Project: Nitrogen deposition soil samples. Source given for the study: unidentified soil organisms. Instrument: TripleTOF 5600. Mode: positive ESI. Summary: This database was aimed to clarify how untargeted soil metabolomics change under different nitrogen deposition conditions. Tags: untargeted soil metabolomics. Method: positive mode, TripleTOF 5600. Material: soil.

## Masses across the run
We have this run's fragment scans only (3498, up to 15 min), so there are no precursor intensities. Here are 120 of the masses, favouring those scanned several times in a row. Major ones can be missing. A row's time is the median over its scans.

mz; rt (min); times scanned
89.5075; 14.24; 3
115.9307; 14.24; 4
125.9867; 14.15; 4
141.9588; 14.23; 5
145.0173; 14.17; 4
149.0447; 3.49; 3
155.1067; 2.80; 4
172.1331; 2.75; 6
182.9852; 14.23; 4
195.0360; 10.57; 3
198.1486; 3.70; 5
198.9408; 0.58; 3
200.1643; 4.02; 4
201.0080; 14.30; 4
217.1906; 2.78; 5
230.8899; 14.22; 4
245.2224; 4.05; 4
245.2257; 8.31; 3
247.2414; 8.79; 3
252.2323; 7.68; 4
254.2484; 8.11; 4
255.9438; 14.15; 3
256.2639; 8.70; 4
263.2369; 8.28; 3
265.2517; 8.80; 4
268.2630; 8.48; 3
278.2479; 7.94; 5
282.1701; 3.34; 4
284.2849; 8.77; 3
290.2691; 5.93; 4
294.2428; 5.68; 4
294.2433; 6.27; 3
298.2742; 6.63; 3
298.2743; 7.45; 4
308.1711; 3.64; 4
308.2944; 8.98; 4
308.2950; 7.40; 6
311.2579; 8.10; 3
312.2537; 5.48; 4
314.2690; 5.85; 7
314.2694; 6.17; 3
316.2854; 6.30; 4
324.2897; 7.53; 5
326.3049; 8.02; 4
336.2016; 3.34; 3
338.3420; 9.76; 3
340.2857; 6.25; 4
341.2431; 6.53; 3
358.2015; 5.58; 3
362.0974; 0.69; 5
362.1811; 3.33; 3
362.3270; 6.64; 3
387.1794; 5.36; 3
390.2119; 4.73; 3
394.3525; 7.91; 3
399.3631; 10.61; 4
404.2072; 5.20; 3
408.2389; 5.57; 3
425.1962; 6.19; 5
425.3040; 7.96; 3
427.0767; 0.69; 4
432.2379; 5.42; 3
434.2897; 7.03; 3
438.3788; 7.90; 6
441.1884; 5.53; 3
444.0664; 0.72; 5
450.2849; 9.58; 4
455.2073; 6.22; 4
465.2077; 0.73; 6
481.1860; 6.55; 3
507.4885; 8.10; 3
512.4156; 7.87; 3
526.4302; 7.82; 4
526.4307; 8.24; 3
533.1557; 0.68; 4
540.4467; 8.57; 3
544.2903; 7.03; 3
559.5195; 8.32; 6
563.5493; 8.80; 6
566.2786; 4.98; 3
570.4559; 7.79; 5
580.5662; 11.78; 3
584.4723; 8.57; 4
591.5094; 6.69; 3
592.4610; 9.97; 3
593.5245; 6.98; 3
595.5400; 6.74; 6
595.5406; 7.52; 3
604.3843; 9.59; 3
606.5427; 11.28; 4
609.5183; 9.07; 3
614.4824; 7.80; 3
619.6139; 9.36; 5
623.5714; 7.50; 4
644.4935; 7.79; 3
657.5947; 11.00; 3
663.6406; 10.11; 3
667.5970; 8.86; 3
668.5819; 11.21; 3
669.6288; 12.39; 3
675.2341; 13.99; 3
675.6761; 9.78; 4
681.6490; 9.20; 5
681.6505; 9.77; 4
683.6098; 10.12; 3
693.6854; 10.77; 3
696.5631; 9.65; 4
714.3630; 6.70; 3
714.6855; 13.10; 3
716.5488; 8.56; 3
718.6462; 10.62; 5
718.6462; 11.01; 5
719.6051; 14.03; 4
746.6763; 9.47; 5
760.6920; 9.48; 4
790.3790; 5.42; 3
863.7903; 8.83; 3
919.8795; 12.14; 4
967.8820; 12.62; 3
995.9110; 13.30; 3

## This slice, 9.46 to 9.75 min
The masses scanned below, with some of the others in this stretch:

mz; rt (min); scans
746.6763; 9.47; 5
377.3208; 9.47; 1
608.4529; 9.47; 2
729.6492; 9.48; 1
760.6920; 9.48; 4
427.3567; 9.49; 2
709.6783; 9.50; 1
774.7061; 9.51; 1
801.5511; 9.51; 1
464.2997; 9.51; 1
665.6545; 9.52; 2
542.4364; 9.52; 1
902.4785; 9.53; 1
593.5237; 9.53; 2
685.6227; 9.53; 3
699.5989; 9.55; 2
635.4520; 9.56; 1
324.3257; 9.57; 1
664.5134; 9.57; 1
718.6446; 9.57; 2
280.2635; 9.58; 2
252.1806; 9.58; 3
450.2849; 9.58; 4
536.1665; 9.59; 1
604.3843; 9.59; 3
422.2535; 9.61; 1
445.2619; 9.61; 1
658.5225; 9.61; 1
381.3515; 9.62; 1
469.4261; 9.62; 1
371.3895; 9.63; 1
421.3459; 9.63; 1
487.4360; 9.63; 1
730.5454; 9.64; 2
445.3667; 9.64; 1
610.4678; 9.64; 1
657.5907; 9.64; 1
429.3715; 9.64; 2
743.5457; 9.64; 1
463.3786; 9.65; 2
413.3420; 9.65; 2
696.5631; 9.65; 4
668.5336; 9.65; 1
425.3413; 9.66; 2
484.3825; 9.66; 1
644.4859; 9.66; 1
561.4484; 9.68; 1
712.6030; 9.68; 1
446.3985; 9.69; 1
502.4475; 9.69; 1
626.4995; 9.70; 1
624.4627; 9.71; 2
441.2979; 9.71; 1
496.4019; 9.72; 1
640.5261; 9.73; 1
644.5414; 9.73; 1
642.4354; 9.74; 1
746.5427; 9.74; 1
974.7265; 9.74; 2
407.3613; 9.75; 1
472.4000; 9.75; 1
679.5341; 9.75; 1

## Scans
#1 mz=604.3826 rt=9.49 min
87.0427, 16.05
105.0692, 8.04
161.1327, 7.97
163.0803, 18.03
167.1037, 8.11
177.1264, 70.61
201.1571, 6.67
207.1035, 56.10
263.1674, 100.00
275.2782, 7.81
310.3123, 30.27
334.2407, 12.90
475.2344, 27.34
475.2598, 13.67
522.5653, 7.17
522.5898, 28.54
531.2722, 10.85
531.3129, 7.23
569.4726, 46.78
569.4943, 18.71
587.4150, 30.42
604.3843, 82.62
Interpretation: Best ion formula, uncertain: C34H54NO8+. Confidence 0.70.
Fragment ions: 604.3843 = precursor; 475.2344 = C26H35O8+; 334.2407 = C20H32NO3+; 310.3123 = C20H40NO+; 207.1035 = C12H15O3+; 177.1264 = C12H17O+; 161.1327 = C12H17+; 105.0692 = C8H9+; 87.0427 = C4H7O2+

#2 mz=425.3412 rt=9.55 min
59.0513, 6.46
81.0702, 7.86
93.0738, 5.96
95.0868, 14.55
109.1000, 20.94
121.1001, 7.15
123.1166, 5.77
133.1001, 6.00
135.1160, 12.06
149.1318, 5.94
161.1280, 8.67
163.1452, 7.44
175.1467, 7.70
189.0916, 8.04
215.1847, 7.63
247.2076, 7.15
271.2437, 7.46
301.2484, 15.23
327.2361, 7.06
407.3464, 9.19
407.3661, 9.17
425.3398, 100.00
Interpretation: Best ion formula, uncertain: C29H45O2+.

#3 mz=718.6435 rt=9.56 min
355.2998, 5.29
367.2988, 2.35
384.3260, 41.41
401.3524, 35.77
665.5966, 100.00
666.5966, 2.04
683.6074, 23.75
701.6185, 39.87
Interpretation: Likely formula C44H80N2O4 ([M+NH4]+, ion C44H84N3O4+). Confidence 0.72.
Fragment ions: 701.6185 = C44H81N2O4+ loss of NH3; 683.6074 = C44H79N2O3+ loss of H2O + NH3; 665.5966 = C44H77N2O2+ loss of 2 H2O + NH3; 401.3524 = C26H45N2O+; 355.2998 = C25H39O+

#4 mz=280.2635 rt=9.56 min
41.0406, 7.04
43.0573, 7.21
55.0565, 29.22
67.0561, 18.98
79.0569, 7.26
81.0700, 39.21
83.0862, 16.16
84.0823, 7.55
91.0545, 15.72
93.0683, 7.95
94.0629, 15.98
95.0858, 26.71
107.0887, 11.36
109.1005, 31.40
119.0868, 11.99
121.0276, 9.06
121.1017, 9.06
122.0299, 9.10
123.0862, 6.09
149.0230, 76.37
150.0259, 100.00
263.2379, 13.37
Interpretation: Best ion formula, uncertain: C18H34NO+. Some main peaks are unassigned, so the spectrum may be mixed.

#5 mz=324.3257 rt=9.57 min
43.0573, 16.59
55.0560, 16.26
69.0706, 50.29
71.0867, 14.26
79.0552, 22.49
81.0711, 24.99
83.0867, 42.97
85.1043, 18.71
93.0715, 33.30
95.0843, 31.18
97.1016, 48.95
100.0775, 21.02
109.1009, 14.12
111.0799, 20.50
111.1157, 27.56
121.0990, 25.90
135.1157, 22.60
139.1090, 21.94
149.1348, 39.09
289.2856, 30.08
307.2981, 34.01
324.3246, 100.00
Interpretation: A weak lead: FA 21:1 amide, C21H41NO, [M+H]+. Confidence 0.58.
Fragment ions: 324.3246 = precursor; 307.2981 = C21H39O+ loss of NH3; 135.1157 = C10H15+; 111.1157 = C8H15+; 111.0799 = C7H11O+; 109.1009 = C8H13+; 100.0775 = C5H10NO+; 97.1016 = C7H13+; 95.0843 = C7H11+; 93.0715 = C7H9+; 83.0867 = C6H11+; 81.0711 = C6H9+; 79.0552 = C6H7+; 71.0867 = C5H11+; 69.0706 = C5H9+

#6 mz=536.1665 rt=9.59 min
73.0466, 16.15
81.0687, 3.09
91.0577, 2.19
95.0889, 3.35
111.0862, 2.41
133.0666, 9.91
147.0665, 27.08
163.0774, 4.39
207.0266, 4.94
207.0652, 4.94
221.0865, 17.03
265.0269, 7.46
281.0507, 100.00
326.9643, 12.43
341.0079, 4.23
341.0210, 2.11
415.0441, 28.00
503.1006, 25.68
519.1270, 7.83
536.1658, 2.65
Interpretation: Reads as siloxane background ion. Confidence 0.95.

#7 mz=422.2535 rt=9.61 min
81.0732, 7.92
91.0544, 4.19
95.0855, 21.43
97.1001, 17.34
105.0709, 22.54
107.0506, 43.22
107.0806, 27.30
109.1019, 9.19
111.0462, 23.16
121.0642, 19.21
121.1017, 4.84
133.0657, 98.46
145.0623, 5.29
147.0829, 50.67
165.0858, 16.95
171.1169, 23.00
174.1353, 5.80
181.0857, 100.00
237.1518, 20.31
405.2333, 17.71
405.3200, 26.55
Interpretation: Likely formula C23H32O6 ([M+NH4]+, ion C23H36NO6+). Confidence 0.91.
Fragment ions: 181.0857 = C10H13O3+; 171.1169 = C13H15+; 133.0657 = C9H9O+; 121.1017 = C9H13+; 121.0642 = C8H9O+; 109.1019 = C8H13+; 107.0506 = C7H7O+; 105.0709 = C8H9+; 97.1001 = C7H13+; 95.0855 = C7H11+; 91.0544 = C7H7+

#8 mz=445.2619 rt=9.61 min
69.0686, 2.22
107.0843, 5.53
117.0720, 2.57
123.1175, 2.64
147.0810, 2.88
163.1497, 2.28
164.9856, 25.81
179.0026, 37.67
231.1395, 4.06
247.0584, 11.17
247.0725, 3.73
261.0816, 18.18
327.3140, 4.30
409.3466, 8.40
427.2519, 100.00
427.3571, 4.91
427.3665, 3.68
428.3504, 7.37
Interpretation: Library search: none. Ranked ion formulas (unconfirmed): C23H41O6S+, score 0.70; C26H38ClN2O2+, score 0.15. Top candidate: [M+H]+ of C23H40O6S. If C23H41O6S+: assigned product ions: 427.2519 C23H39O5S+, 261.0816 C11H17O5S+, 179.0026 C5H7O5S+, 164.9856 C4H5O5S+, 107.0843 C8H11+. Losses from the precursor: H2O to 427.2519.

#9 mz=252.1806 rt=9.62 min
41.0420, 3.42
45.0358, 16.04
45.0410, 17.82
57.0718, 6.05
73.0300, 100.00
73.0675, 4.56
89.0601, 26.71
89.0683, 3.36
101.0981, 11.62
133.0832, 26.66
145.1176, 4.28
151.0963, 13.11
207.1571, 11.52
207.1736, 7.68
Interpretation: Best ion formula, uncertain: C11H26NO5+. Another ion of the same compound would help confirm this. Confidence 0.84.
Fragment ions: 151.0963 = C6H15O4+; 89.0601 = C4H9O2+; 73.0300 = C3H5O2+

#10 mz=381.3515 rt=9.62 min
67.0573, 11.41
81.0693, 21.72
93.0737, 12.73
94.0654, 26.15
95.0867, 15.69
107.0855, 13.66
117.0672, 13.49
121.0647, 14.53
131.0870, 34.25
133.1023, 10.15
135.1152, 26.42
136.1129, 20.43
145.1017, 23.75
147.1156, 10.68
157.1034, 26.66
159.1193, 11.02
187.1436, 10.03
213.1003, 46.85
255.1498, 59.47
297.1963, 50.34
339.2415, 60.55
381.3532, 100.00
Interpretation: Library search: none. No confident formula. Fragments with one fitting formula: 145.1017 C11H13+, 136.1129 C9H14N+, 95.0867 C7H11+, 94.0654 C6H8N+.

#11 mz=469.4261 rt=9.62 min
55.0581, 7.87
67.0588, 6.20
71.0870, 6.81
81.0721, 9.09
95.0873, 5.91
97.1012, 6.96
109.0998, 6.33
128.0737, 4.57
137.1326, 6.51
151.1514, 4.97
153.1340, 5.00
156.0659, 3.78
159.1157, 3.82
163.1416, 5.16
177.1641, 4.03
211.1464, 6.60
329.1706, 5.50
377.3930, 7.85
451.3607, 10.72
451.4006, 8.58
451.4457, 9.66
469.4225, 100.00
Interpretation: Best ion formula, uncertain: C29H57O4+. This scan alone may not settle the call.

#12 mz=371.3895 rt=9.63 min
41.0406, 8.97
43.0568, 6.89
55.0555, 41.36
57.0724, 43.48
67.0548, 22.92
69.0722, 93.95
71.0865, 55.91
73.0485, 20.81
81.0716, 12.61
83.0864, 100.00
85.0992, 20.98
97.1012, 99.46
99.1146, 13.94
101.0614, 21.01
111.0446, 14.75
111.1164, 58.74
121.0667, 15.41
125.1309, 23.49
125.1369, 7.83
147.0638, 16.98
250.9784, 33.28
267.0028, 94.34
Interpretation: Composition C24H51O2+; not identified further. This scan alone may not settle the call.

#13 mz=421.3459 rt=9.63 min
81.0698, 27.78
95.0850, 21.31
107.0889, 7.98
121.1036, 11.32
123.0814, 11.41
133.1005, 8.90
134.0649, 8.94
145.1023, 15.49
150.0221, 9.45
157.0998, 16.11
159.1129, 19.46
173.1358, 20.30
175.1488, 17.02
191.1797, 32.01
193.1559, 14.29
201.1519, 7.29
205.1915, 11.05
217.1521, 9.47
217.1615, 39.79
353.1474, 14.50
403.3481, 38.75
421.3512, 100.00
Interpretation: Composition C30H45O+; not identified further. This scan alone may not settle the call.

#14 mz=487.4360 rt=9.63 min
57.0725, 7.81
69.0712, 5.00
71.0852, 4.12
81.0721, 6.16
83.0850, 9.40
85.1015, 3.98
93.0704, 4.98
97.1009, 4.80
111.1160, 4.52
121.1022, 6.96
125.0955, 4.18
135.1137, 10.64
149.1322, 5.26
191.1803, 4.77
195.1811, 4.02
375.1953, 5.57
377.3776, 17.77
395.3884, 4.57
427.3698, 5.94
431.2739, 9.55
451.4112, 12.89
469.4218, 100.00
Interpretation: Likely the lipid MG 26:0;O (C29H58O5, [M+H]+). Confidence 0.80.
Fragment ions: 469.4218 = C29H57O4+ loss of H2O; 451.4112 = C29H55O3+ loss of 2 H2O; 395.3884 = C26H51O2+ loss of C3H8O3; 377.3776 = C26H49O+; 191.1803 = C14H23+; 149.1322 = C11H17+; 125.0955 = C8H13O+; 121.1022 = C9H13+; 111.1160 = C8H15+; 97.1009 = C7H13+; 93.0704 = C7H9+; 83.0850 = C6H11+; 71.0852 = C5H11+; 69.0712 = C5H9+

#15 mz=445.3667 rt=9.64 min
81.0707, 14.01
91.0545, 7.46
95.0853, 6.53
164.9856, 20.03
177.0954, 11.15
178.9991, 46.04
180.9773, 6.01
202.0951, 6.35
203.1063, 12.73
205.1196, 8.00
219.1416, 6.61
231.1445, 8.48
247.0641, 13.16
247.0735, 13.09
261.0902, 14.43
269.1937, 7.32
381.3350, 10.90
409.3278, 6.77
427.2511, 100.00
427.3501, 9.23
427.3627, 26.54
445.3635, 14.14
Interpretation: Best ion formula, uncertain: C29H49O3+. Some main peaks are unassigned, so the spectrum may be mixed.

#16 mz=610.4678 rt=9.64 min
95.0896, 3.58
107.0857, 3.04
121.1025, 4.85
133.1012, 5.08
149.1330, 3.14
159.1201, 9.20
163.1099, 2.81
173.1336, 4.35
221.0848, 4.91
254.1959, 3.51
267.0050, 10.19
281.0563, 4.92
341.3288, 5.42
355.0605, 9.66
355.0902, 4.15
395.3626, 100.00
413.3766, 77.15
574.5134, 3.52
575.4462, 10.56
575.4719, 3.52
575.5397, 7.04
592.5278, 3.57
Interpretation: Likely formula C35H60O7 ([M+NH4]+, ion C35H64NO7+).

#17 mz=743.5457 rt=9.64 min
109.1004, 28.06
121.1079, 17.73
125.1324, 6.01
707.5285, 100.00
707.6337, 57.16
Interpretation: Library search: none. No confident formula. Losses from the precursor: 2 H2O to 707.5285. Fragments with one fitting formula: 125.1324 C9H17+.

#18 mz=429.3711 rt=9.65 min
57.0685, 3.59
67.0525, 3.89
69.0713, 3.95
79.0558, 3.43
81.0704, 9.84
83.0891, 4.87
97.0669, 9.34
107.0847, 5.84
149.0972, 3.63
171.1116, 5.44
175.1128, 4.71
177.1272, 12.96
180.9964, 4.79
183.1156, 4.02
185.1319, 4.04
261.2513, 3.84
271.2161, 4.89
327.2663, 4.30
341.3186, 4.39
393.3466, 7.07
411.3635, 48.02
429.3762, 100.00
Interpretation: Best ion formula, uncertain: C29H49O2+. Confidence 0.81.
Fragment ions: 429.3762 = precursor; 411.3635 = C29H47O+ loss of H2O; 341.3186 = C25H41+ loss of C4H8O2; 327.2663 = C23H35O+; 185.1319 = C14H17+; 183.1156 = C14H15+; 177.1272 = C12H17O+; 175.1128 = C12H15O+; 149.0972 = C10H13O+; 107.0847 = C8H11+; 81.0704 = C6H9+; 79.0558 = C6H7+; 69.0713 = C5H9+; 57.0685 = C4H9+

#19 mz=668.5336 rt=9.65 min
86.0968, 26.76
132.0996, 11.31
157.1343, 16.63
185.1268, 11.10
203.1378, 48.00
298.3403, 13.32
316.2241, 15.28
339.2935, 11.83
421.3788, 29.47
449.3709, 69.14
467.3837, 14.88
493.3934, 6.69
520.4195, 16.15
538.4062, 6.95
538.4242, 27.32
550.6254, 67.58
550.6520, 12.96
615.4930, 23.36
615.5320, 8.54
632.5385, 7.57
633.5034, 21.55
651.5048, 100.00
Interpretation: Likely formula C36H66N4O6 ([M+NH4]+, ion C36H70N5O6+). Confidence 0.88.
Fragment ions: 651.5048 = C36H67N4O6+ loss of NH3; 538.4062 = C31H56NO6+; 316.2241 = C15H30N3O4+; 157.1343 = C8H17N2O+; 86.0968 = C5H12N+

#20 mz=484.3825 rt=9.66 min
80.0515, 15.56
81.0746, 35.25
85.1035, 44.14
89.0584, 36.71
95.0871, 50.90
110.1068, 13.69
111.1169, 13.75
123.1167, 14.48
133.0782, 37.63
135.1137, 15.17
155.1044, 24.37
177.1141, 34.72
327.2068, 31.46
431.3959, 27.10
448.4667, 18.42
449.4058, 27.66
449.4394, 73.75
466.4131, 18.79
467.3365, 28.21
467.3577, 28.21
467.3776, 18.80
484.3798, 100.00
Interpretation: Best ion formula, uncertain: C24H54NO8+. The call may need more than this one scan.

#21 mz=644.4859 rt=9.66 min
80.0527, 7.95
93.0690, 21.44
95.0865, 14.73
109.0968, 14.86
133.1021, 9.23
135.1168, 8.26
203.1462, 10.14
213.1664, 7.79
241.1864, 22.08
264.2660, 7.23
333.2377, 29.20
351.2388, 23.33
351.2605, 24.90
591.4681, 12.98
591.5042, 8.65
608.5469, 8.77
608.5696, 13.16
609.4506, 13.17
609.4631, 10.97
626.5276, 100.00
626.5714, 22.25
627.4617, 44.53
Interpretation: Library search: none. No confident formula. Losses from the precursor: NH3 to 627.4617, H2O + NH3 to 609.4506. Fragments with one fitting formula: 133.1021 C10H13+, 95.0865 C7H11+.

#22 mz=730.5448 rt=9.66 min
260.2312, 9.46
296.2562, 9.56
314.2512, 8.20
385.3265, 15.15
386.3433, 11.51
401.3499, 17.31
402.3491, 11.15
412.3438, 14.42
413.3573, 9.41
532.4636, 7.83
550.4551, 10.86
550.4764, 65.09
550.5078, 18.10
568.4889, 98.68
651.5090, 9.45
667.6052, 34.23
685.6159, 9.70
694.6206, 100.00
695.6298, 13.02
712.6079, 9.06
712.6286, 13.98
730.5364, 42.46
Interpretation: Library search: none. No confident formula. Losses from the precursor: C6H10O5 to 568.4889.

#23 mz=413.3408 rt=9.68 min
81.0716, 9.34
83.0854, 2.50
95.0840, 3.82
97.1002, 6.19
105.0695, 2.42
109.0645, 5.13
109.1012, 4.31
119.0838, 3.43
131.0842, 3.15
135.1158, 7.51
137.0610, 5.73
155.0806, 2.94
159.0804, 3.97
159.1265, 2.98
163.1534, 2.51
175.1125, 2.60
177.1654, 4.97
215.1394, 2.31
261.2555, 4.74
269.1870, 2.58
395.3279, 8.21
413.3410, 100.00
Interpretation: Best ion formula, uncertain: C28H45O2+. Confidence 0.86.
Structure candidates for C28H44O2 [M+H]+, most likely first: 1alpha-hydroxyvitamin D2, C=C1C(=CC=C2CCCC3(C)C2CCC3C(C)C=CC(C)C(C)C)CC(O)CC1O: 47%; zymosterol intermediate 1b, CC(C)=CCCC(C)C1CCC2C3=C(CCC21C)C1(C)CCC(O)C(C=O)C1CC3: 4%; C=C(CCC(C)C1CCC2C3CCC4CC(=O)C=CC4(C)C3(O)CCC12C)C(C)C: 3%; other: 46%
Fragment ions: 413.3410 = precursor; 395.3279 = C28H43O+ loss of H2O; 261.2555 = C19H33+; 177.1654 = C13H21+; 175.1125 = C12H15O+; 159.0804 = C11H11O+; 137.0610 = C8H9O2+; 135.1158 = C10H15+; 131.0842 = C10H11+; 109.1012 = C8H13+; 109.0645 = C7H9O+; 105.0695 = C8H9+; 97.1002 = C7H13+; 95.0840 = C7H11+; 83.0854 = C6H11+; 81.0716 = C6H9+

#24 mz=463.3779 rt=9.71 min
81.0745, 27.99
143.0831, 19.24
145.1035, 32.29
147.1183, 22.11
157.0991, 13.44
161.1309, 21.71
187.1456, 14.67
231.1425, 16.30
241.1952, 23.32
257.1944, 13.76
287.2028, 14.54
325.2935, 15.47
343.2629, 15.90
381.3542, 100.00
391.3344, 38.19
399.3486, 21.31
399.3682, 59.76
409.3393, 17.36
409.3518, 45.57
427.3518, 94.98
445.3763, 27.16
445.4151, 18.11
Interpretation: Best ion formula, uncertain: C29H51O4+.

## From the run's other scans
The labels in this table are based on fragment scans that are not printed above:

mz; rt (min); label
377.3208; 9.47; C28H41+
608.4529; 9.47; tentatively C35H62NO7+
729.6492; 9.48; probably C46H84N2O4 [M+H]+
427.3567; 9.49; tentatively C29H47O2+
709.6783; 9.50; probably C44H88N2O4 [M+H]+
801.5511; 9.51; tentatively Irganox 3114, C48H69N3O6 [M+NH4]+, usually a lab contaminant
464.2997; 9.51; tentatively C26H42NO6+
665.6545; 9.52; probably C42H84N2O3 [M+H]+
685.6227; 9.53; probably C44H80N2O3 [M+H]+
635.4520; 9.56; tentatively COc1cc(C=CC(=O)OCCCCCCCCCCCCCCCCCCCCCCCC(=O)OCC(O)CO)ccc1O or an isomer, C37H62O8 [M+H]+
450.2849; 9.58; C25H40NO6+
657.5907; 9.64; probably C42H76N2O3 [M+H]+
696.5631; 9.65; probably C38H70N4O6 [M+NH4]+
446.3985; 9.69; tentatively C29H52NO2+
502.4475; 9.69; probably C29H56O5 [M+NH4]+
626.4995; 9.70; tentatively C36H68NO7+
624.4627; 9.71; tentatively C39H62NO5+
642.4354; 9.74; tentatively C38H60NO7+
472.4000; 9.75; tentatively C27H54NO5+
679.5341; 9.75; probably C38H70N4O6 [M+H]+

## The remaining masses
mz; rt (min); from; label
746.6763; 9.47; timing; probably [M+NH4]+ of the molecule that gives 729.6492 (C46H84N2O4)
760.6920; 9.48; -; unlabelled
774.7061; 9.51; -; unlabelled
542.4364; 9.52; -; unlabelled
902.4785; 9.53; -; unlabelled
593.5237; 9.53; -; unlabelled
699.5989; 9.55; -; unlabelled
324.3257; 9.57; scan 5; tentatively FA 21:1 amide, C21H41NO [M+H]+, usually a lab contaminant
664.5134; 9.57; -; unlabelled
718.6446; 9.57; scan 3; probably C44H80N2O4 [M+NH4]+
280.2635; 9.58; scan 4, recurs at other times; tentatively C18H34NO+ (the spectrum may be mixed) (perhaps background, or a peak's tail)
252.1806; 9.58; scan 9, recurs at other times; tentatively C11H26NO5+ (perhaps background, or a peak's tail)
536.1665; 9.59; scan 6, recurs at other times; probably a siloxane background ion (perhaps background, or a peak's tail)
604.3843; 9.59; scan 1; tentatively C34H54NO8+
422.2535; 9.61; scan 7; probably C23H32O6 [M+NH4]+
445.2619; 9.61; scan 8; unlabelled
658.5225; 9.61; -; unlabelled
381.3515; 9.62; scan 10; unlabelled
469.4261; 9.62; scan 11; tentatively C29H57O4+
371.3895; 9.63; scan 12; probably C24H51O2+
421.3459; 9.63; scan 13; probably C30H45O+
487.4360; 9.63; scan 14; likely MG 26:0;O, C29H58O5 [M+H]+
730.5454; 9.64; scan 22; unlabelled
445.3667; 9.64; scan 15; tentatively C29H49O3+ (the spectrum may be mixed)
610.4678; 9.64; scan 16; probably C35H60O7 [M+NH4]+
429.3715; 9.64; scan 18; tentatively C29H49O2+
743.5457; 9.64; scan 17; unlabelled
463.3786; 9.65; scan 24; tentatively C29H51O4+
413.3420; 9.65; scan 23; tentatively C28H45O2+
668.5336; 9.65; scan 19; probably C36H66N4O6 [M+NH4]+
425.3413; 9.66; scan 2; tentatively C29H45O2+
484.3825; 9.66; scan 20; tentatively C24H54NO8+
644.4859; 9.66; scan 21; unlabelled
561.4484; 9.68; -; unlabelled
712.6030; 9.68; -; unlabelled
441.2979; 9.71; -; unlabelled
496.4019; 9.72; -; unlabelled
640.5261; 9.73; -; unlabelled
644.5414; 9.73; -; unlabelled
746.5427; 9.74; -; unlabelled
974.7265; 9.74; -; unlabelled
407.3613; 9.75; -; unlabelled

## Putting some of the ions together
- At 9.48 min, 2 masses probably come from one molecule, C46H84N2O4: 729.6492 [M+H]+ and 746.6763 [M+NH4]+.